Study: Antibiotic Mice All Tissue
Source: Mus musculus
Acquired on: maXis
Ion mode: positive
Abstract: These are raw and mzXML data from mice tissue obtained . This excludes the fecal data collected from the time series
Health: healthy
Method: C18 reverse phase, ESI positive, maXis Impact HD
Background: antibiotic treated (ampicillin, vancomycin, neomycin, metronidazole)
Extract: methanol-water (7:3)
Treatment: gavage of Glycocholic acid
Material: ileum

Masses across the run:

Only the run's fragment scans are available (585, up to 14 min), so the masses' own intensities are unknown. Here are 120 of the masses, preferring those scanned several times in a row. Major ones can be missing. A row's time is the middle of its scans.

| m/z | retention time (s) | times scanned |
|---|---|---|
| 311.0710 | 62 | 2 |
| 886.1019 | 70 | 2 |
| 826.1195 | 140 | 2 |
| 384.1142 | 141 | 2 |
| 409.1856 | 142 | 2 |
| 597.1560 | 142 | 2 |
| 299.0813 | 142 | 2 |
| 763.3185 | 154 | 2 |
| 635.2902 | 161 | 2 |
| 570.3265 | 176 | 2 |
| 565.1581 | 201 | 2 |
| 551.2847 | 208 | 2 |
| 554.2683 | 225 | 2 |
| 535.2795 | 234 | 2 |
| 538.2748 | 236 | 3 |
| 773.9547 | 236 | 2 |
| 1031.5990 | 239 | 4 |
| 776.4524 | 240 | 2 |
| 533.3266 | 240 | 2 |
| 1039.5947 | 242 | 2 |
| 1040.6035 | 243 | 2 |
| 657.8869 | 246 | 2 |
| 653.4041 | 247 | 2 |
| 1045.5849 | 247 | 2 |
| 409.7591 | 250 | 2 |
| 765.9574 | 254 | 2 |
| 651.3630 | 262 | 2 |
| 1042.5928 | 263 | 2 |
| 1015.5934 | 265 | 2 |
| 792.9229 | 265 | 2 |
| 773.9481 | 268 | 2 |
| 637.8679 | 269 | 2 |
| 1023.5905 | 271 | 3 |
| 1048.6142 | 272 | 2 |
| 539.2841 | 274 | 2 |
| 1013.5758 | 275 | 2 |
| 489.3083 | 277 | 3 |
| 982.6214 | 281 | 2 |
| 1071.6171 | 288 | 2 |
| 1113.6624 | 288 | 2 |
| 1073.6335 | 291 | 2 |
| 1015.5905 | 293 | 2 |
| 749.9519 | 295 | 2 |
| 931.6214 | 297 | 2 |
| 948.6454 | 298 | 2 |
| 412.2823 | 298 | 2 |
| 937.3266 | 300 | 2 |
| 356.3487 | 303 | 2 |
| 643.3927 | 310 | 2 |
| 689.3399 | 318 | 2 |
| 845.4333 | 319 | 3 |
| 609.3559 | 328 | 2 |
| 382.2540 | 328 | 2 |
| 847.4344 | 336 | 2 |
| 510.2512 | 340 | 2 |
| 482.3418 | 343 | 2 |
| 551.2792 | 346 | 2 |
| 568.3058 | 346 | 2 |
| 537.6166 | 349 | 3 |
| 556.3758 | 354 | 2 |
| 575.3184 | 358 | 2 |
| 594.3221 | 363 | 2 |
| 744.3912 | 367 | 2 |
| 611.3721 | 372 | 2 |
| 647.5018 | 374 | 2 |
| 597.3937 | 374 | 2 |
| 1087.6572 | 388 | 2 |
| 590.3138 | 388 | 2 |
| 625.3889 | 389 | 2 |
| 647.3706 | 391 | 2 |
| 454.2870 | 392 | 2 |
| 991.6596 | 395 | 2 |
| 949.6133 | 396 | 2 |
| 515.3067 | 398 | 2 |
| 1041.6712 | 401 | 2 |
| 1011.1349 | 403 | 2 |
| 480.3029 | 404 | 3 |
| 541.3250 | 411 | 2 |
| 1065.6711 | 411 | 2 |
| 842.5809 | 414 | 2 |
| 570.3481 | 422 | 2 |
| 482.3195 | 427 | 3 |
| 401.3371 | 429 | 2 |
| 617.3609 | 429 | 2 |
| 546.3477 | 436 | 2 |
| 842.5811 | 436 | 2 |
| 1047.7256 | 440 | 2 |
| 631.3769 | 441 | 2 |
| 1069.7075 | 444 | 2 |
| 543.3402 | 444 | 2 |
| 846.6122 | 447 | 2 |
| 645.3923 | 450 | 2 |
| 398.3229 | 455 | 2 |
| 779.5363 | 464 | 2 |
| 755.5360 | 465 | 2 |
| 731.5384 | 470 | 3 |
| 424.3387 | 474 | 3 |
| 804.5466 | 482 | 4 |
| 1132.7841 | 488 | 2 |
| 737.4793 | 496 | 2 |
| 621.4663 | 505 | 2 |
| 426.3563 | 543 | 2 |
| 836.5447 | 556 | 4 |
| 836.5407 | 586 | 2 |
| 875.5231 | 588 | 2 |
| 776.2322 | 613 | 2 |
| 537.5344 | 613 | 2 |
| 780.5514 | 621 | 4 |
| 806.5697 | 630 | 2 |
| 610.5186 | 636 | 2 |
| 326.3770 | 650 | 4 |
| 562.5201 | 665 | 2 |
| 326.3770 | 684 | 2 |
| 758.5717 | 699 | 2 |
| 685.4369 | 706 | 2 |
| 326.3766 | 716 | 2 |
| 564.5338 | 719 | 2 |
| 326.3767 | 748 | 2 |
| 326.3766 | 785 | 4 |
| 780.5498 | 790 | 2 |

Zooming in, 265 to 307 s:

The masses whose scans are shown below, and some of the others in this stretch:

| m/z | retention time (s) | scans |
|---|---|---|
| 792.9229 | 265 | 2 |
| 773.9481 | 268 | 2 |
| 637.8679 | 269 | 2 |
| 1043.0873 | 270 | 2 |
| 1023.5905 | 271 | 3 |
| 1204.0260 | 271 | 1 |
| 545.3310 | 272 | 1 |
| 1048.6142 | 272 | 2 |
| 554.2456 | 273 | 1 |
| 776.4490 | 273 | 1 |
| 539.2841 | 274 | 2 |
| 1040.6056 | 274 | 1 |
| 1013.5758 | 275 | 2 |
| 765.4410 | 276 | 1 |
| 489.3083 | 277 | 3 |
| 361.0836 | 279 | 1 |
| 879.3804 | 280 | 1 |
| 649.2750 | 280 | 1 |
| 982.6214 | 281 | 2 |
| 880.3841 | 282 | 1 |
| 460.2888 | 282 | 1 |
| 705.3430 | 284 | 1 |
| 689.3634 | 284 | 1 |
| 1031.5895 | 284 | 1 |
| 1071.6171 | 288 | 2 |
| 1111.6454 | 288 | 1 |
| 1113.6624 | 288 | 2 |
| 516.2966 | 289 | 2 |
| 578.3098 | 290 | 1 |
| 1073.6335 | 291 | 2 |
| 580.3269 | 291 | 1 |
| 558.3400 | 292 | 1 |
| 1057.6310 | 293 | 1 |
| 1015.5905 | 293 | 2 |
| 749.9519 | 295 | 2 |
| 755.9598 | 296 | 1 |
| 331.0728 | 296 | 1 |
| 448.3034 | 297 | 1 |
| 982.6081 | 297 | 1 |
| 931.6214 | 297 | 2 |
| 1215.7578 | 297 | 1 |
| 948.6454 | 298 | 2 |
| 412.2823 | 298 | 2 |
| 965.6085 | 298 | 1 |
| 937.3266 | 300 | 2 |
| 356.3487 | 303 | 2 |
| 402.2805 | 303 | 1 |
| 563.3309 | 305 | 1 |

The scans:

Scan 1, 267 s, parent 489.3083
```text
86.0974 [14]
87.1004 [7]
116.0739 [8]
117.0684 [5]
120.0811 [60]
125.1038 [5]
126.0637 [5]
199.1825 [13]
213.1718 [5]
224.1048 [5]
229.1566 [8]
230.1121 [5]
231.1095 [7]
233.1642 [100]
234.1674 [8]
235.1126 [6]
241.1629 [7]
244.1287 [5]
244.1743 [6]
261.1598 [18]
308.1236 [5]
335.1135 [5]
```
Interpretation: Tentative composition C26H41N4O5+. Estimated probability 0.68.
Assigned peaks:
  86.0974 C5H12N+
  117.0684 C9H9+
  120.0811 C8H10N+
  199.1825 C11H23N2O+
  213.1718 C10H21N4O+
  230.1121 C9H16N3O4+
  231.1095 C8H15N4O4+
  233.1642 C14H21N2O+
  235.1126 C17H15O+
  241.1629 C11H21N4O2+
  244.1287 C10H18N3O4+
  261.1598 C15H21N2O2+
  308.1236 C14H18N3O5+ (C12H23N lost)

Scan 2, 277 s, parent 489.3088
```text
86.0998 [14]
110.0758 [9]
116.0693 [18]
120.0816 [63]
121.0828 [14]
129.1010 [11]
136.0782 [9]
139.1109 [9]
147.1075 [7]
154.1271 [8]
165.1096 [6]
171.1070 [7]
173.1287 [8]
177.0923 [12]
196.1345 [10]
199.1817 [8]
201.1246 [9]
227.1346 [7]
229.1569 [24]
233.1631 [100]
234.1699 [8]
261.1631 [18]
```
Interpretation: Ion C26H41N4O5+, likely [M+H]+ of C26H40N4O5; structure open. This scan alone may not settle the call. Estimated probability 0.93.
Assigned peaks:
  120.0816 C8H10N+
  129.1010 C6H13N2O+
  139.1109 C9H15O+
  173.1287 C8H17N2O2+
  177.0923 C11H13O2+
  196.1345 C11H18NO2+
  199.1817 C11H23N2O+
  201.1246 C9H17N2O3+
  227.1346 C6H19N4O5+
  234.1699 C11H24NO4+
  261.1631 C20H21+

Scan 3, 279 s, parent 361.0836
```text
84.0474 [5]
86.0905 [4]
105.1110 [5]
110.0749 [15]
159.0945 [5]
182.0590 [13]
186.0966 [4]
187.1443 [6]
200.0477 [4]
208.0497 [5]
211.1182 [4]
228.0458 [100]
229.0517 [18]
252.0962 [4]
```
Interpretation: Ion C17H17N2O5S+, likely [M+H]+ of C17H16N2O5S; structure open. This scan alone may not settle the call. Estimated probability 0.72.
Assigned peaks:
  182.0590 C12H8NO+ (C5H9NO4S lost)

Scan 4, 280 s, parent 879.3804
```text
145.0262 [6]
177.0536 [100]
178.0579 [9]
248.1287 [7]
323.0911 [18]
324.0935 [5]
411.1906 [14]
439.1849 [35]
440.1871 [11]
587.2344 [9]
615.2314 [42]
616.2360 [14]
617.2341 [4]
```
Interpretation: Ion C48H55N4O12+, likely [M+H]+ of C48H54N4O12; structure open. Estimated probability 0.73.
Assigned peaks:
  177.0536 C10H9O3+
  248.1287 C14H18NO3+

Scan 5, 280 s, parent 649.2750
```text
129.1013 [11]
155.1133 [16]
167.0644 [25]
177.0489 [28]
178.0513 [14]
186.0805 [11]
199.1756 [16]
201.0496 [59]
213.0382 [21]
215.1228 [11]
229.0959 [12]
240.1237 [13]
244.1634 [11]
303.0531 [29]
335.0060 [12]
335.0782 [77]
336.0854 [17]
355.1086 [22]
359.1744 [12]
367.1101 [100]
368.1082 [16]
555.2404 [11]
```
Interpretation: Ion C35H41N2O10+, likely [M+H]+ of C35H40N2O10; structure open. This scan alone may not settle the call. Estimated probability 0.78.
Assigned peaks:
  129.1013 C6H13N2O+
  167.0644 C4H11N2O5+
  177.0489 C5H9N2O5+
  178.0513 C9H8NO3+
  201.0496 C7H9N2O5+
  213.0382 C9H9O6+
  229.0959 C13H13N2O2+
  240.1237 C12H18NO4+
  336.0854 C19H14NO5+
  359.1744 C23H23N2O2+
  555.2404 C34H35O7+ (CH6N2O3 lost)

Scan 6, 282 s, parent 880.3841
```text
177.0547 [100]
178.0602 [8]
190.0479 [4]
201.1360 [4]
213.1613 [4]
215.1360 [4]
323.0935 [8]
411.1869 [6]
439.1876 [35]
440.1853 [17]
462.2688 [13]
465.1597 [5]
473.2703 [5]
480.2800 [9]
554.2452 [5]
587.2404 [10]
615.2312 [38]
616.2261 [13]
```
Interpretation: Tentative composition C48H55N4O12+. The selected precursor is its M+1 isotope peak. Estimated probability 0.70.

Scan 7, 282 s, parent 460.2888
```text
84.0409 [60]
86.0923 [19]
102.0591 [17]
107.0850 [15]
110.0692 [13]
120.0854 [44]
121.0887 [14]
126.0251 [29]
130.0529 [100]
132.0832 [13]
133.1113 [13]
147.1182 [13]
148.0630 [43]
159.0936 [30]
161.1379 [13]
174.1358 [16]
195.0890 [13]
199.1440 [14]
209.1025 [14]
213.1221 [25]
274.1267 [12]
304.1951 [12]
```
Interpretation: Tentative composition C23H42NO8+. This scan alone may not settle the call. Some main peaks are unassigned, so the spectrum may be mixed.

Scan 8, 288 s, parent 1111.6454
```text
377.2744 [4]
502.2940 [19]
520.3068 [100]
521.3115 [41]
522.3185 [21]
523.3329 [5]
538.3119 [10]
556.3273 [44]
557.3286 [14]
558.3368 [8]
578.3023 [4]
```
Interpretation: The ion is C58H99N2O14S2+. Another ion of the same compound would help confirm this. Some main peaks are unassigned, so the spectrum may be mixed.

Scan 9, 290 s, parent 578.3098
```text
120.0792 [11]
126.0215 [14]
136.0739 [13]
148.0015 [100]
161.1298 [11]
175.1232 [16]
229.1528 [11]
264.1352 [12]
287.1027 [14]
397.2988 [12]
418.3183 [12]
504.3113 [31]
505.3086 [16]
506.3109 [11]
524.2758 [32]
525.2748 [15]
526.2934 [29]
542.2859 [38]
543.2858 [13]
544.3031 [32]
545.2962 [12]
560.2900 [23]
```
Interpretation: Tentative composition C29H49NNaO7S+. This scan alone may not settle the call. Estimated probability 0.82.
Assigned peaks:
  126.0215 C2H8NO3S+
  504.3113 C27H47NNaO4S+ (C2H2O3 lost)
  505.3086 C27H46NaO7+ (C2H3NS lost)
Possible structures for C29H49NO7S [M+Na]+ (probability):
  CC(C=CCC(C)C1CCC2C3C(O)CC4CC(O)CCC4(C)C3CC(O)C12C)C(=O)NCCS(=O)(=O)O (in silico), p=10%
  none of these, p=90%

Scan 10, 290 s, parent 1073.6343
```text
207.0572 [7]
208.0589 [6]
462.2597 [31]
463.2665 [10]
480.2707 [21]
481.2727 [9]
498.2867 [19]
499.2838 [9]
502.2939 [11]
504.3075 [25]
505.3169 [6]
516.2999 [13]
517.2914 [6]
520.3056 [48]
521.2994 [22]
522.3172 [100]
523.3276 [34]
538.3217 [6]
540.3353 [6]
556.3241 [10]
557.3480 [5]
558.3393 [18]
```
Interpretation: Tentative composition C50H97N4O16S2+. Another ion of the same compound would help confirm this. Some main peaks are unassigned, so the spectrum may be mixed.

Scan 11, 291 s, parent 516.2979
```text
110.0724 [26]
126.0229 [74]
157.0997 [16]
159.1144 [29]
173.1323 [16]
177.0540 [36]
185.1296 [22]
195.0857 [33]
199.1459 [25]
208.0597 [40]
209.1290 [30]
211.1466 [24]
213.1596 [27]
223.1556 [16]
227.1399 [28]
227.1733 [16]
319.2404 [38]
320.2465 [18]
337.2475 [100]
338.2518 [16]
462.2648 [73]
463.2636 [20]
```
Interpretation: Tentatively Taurocholic acid, CC(CCC(=O)NCCS(=O)(=O)O)C1CCC2C3C(O)CC4CC(O)CCC4(C)C3CC(O)C12C or a related isomer (C26H45NO7S, [M+H]+). Estimated probability 0.61.
Assigned peaks:
  126.0229 C2H8NO3S+
  157.0997 C12H13+
  173.1323 C13H17+
  177.0540 C10H9O3+
  199.1459 C15H19+
  208.0597 C10H10NO4+
  211.1466 C16H19+
  223.1556 C10H23O5+
  319.2404 C24H31+
  462.2648 C26H40NO4S+ (3 H2O lost)

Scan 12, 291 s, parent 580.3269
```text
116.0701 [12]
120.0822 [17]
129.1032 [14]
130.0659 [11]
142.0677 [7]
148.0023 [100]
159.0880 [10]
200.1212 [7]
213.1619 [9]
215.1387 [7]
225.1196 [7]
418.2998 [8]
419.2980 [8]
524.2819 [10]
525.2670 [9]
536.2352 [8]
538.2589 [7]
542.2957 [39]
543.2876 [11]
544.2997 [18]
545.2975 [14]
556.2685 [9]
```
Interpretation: Tentative composition C29H51NNaO7S+. This scan alone may not settle the call. Estimated probability 0.76.
Assigned peaks:
  116.0701 C5H10NO2+
  130.0659 C9H8N+
  215.1387 C13H20NaO+
  418.2998 C22H44NO4S+ (C7H7NaO3 lost)

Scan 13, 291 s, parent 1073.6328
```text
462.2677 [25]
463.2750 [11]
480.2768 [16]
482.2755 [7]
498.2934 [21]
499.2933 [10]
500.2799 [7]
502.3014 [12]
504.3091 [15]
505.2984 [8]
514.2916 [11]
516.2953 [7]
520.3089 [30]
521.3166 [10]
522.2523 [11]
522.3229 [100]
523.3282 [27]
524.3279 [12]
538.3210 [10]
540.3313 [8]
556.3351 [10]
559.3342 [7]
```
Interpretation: Tentative composition C50H97N4O16S2+. Another ion of the same compound would help confirm this. Some main peaks are unassigned, so the spectrum may be mixed.

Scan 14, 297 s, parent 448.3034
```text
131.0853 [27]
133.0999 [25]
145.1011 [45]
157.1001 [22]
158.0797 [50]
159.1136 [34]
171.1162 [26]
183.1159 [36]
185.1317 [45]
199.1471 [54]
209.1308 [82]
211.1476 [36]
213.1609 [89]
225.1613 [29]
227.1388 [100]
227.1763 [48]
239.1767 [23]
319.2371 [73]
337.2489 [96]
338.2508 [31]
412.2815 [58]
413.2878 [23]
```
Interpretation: [M+H-H2O]+ of C26H43NO6; best candidate, uncertain: glycocholic acid, CC(CCC(=O)NCC(=O)O)C1CCC2C3C(O)CC4CC(O)CCC4(C)C3CC(O)C12C. Estimated probability 0.69.
Assigned peaks:
  131.0853 C10H11+
  133.0999 C10H13+
  145.1011 C11H13+
  157.1001 C12H13+
  158.0797 C7H12NO3+
  171.1162 C13H15+
  183.1159 C14H15+
  185.1317 C14H17+
  199.1471 C15H19+
  209.1308 C16H17+
  211.1476 C16H19+
  225.1613 C17H21+
  239.1767 C18H23+
  337.2489 C24H33O+
  412.2815 C26H38NO3+ (2 H2O lost)
Possible structures for C26H43NO6 [M+H-H2O]+ (probability):
  glycocholic acid, CC(CCC(=O)NCC(=O)O)C1CCC2C3C(O)CC4CC(O)CCC4(C)C3CC(O)C12C, p=69%
  CC(CCC(=O)NCC(=O)O)C1CCC2C3(O)CCC4CC(O)CCC4(C)C3CC(O)C12C, p=3%
  none of these, p=28%

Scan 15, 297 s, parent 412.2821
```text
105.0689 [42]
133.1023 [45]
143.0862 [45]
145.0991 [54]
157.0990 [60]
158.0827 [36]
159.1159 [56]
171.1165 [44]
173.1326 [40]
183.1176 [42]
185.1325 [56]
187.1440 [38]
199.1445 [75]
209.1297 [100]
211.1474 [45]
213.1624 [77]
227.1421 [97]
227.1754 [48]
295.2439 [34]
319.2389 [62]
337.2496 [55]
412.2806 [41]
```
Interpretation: The ion is C26H38NO3+. Possibly formed in the source. Estimated probability 0.94.
Assigned peaks:
  105.0689 C8H9+
  133.1023 C10H13+
  143.0862 C11H11+
  145.0991 C11H13+
  158.0827 C7H12NO3+
  159.1159 C12H15+
  171.1165 C13H15+
  173.1326 C13H17+
  183.1176 C14H15+
  185.1325 C14H17+
  211.1474 C16H19+
  213.1624 C16H21+ (C10H17NO3 lost)
  227.1421 C16H19O+ (C10H19NO2 lost)
  295.2439 C22H31+ (C4H7NO3 lost)
  319.2389 C24H31+ (C2H7NO3 lost)
  337.2496 C24H33O+ (C2H5NO2 lost)
  412.2806 C26H38NO3+ (precursor)

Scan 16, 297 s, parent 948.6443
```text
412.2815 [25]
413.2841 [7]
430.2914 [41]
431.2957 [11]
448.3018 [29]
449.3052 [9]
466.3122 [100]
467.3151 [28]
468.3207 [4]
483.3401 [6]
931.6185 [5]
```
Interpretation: Comes out with scan 14, and together they fit one molecule, C26H43NO6, as [M+H-H2O]+ there and [2M+NH4]+ here. Likely glycocholic acid, CC(CCC(=O)NCC(=O)O)C1CCC2C3C(O)CC4CC(O)CCC4(C)C3CC(O)C12C (C26H43NO6, [2M+NH4]+). Another ion of the same compound would help confirm this. Estimated probability 0.72.
Assigned peaks:
  931.6185 C52H87N2O12+ (NH3 lost)

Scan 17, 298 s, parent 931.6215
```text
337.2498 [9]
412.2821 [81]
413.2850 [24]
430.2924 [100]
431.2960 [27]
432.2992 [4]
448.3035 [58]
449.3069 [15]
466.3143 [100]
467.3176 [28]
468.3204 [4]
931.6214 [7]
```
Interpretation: Comes out with scan 16, and the two masses fit one molecule, C26H43NO6, as [2M+NH4]+ there and [2M+H]+ here. That would make the ion C52H87N2O12+.
Assigned peaks:
  412.2821 C26H38NO3+
  430.2924 C26H40NO4+
  931.6214 C52H87N2O12+ (precursor)

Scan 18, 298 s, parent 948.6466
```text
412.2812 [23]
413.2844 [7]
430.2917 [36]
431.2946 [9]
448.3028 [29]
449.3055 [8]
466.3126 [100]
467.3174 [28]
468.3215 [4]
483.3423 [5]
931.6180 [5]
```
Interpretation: Comes out with scan 14, and together they fit one molecule, C26H43NO6, as [M+H-H2O]+ there and [2M+NH4]+ here. Likely glycocholic acid, CC(CCC(=O)NCC(=O)O)C1CCC2C3C(O)CC4CC(O)CCC4(C)C3CC(O)C12C (C26H43NO6, [2M+NH4]+). Another ion of the same compound would help confirm this. Estimated probability 0.77.
Assigned peaks:
  931.6180 C52H87N2O12+ (NH3 lost)

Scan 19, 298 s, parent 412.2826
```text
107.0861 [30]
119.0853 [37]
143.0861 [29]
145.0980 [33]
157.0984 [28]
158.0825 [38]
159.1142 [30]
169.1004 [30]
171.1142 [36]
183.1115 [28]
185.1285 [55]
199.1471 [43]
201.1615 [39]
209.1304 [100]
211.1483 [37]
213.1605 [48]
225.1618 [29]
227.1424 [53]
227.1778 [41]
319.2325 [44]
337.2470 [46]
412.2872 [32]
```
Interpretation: The ion is C26H38NO3+. Possibly formed in the source. Estimated probability 0.98.
Assigned peaks:
  107.0861 C8H11+
  119.0853 C9H11+
  143.0861 C11H11+
  158.0825 C7H12NO3+
  169.1004 C13H13+
  199.1471 C15H19+
  201.1615 C15H21+
  209.1304 C16H17+
  211.1483 C16H19+
  225.1618 C17H21+ (C9H17NO3 lost)
  227.1424 C16H19O+ (C10H19NO2 lost)
  227.1778 C17H23+ (C9H15NO3 lost)
  412.2872 C26H38NO3+ (precursor)

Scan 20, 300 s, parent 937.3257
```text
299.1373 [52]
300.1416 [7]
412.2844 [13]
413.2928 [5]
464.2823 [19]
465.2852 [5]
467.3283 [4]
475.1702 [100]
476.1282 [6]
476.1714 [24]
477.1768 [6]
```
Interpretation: Tentative composition C45H53N4O18+. Estimated probability 0.66.
Possible structures for C45H52N4O18 [M+H]+ (probability):
  Bilirubin diglucuronide, C=CC1=C(C)C(=Cc2[nH]c(Cc3[nH]c(C=C4NC(=O)C(C)=C4C=C)c(C)c3CCC(=O)OC3OC(C(=O)O)C(O)C(O)C3O)c(CCC(=O)OC3OC(C(=O)O)C(O)C(O)C3O)c2C)NC1=O, p=37%
  none of these, p=63%

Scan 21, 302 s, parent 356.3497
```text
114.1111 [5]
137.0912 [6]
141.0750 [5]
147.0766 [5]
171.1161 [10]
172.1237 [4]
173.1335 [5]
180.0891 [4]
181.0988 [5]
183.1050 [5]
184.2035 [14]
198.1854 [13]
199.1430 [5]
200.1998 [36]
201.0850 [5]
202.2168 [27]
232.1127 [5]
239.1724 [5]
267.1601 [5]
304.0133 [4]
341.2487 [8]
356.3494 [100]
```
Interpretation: Tentative composition C22H46NO2+. This scan alone may not settle the call.

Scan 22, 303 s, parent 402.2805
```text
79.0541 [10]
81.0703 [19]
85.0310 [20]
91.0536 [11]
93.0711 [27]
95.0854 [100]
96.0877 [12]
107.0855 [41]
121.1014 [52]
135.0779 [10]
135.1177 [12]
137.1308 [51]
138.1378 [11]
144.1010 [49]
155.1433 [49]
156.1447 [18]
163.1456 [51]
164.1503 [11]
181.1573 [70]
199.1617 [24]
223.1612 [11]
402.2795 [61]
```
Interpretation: Ion C21H40NO6+, likely [M+H]+ of C21H39NO6; structure open. This scan alone may not settle the call. Estimated probability 0.77.
Assigned peaks:
  79.0541 C6H7+
  81.0703 C6H9+
  91.0536 C7H7+
  93.0711 C7H9+
  95.0854 C7H11+
  107.0855 C8H11+
  121.1014 C9H13+
  135.1177 C10H15+
  137.1308 C10H17+
  144.1010 C7H14NO2+
  155.1433 C10H19O+
  181.1573 C12H21O+

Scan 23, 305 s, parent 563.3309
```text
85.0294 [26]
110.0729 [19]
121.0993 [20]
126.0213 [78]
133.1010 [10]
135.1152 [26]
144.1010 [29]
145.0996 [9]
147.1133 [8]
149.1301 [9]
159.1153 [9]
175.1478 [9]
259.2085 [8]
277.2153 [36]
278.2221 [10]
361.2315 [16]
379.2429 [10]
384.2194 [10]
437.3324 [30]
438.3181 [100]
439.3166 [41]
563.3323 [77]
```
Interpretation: Tentative composition C27H51N2O8S+. Estimated probability 0.72.
Assigned peaks:
  85.0294 C4H5O2+
  121.0993 C9H13+
  126.0213 C2H8NO3S+
  133.1010 C10H13+
  135.1152 C10H15+
  144.1010 C7H14NO2+
  145.0996 C11H13+
  147.1133 C6H15N2O2+
  149.1301 C6H17N2O2+
  159.1153 C12H15+
  175.1478 C13H19+
  277.2153 C18H29O2+
  361.2315 C17H33N2O6+
  379.2429 C17H35N2O7+ (C10H16OS lost)
  384.2194 C20H34NO4S+ (C7H17NO4 lost)
  563.3323 C27H51N2O8S+ (precursor)
Possible structures for C27H50N2O8S [M+H]+ (probability):
  C[N+](C)(C)CC(CC(=O)[O-])OC(=O)CCCCCCCC=CCCCCCCCC(=O)NCCS(=O)(=O)O (in silico), p=18%
  none of these, p=82%

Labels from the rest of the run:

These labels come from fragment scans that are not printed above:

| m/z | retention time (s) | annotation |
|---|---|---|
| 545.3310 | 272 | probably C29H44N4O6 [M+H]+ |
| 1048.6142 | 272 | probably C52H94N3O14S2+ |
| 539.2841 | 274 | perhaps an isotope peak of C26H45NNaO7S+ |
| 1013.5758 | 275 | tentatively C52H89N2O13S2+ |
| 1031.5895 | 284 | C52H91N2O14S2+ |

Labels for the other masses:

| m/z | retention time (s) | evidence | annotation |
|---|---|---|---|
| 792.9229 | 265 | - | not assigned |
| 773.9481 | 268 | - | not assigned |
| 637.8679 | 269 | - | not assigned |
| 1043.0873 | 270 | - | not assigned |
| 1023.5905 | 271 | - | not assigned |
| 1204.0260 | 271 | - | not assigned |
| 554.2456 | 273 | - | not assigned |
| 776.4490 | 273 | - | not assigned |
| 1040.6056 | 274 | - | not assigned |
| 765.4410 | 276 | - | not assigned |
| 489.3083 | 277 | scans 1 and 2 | probably C26H40N4O5 [M+H]+ |
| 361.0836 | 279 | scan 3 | probably C17H16N2O5S [M+H]+ |
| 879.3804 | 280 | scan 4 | probably C48H54N4O12 [M+H]+ |
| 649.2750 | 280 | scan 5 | probably C35H40N2O10 [M+H]+ |
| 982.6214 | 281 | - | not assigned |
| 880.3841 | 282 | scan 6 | perhaps an isotope peak of C48H55N4O12+ |
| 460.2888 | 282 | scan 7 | tentatively C23H42NO8+ (the spectrum may be mixed) |
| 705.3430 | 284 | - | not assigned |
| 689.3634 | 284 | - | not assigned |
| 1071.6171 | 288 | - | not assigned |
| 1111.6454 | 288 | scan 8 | probably C58H99N2O14S2+ (the spectrum may be mixed) |
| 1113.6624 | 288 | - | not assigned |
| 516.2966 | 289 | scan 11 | tentatively Taurocholic acid or an isomer, C26H45NO7S [M+H]+ |
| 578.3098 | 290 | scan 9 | tentatively C29H49NNaO7S+ |
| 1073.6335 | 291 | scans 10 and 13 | tentatively C50H97N4O16S2+ (the spectrum may be mixed) |
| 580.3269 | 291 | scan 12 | tentatively C29H51NNaO7S+ |
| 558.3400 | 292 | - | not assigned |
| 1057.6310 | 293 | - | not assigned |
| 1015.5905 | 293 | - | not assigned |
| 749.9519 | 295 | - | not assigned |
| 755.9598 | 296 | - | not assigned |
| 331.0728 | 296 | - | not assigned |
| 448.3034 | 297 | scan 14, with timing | probably [M+H-H2O]+ of the molecule that gives 948.6454 (likely glycocholic acid) |
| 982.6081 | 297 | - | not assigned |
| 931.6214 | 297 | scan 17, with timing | probably [2M+H]+ of the molecule that gives 948.6454 (likely glycocholic acid) |
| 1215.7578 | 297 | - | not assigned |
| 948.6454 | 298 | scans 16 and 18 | likely glycocholic acid, C26H43NO6 [2M+NH4]+ |
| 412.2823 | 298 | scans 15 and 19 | C26H38NO3+ |
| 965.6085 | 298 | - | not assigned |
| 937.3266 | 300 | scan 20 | tentatively C45H53N4O18+ |
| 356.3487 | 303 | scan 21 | tentatively C22H46NO2+ |
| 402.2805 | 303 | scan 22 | probably C21H39NO6 [M+H]+ |
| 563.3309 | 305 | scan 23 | tentatively C27H51N2O8S+ |

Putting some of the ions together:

- At 298 s, 3 masses probably come from one molecule, likely glycocholic acid (C26H43NO6): 948.6454 [2M+NH4]+, 448.3034 [M+H-H2O]+ and 931.6214 [2M+H]+.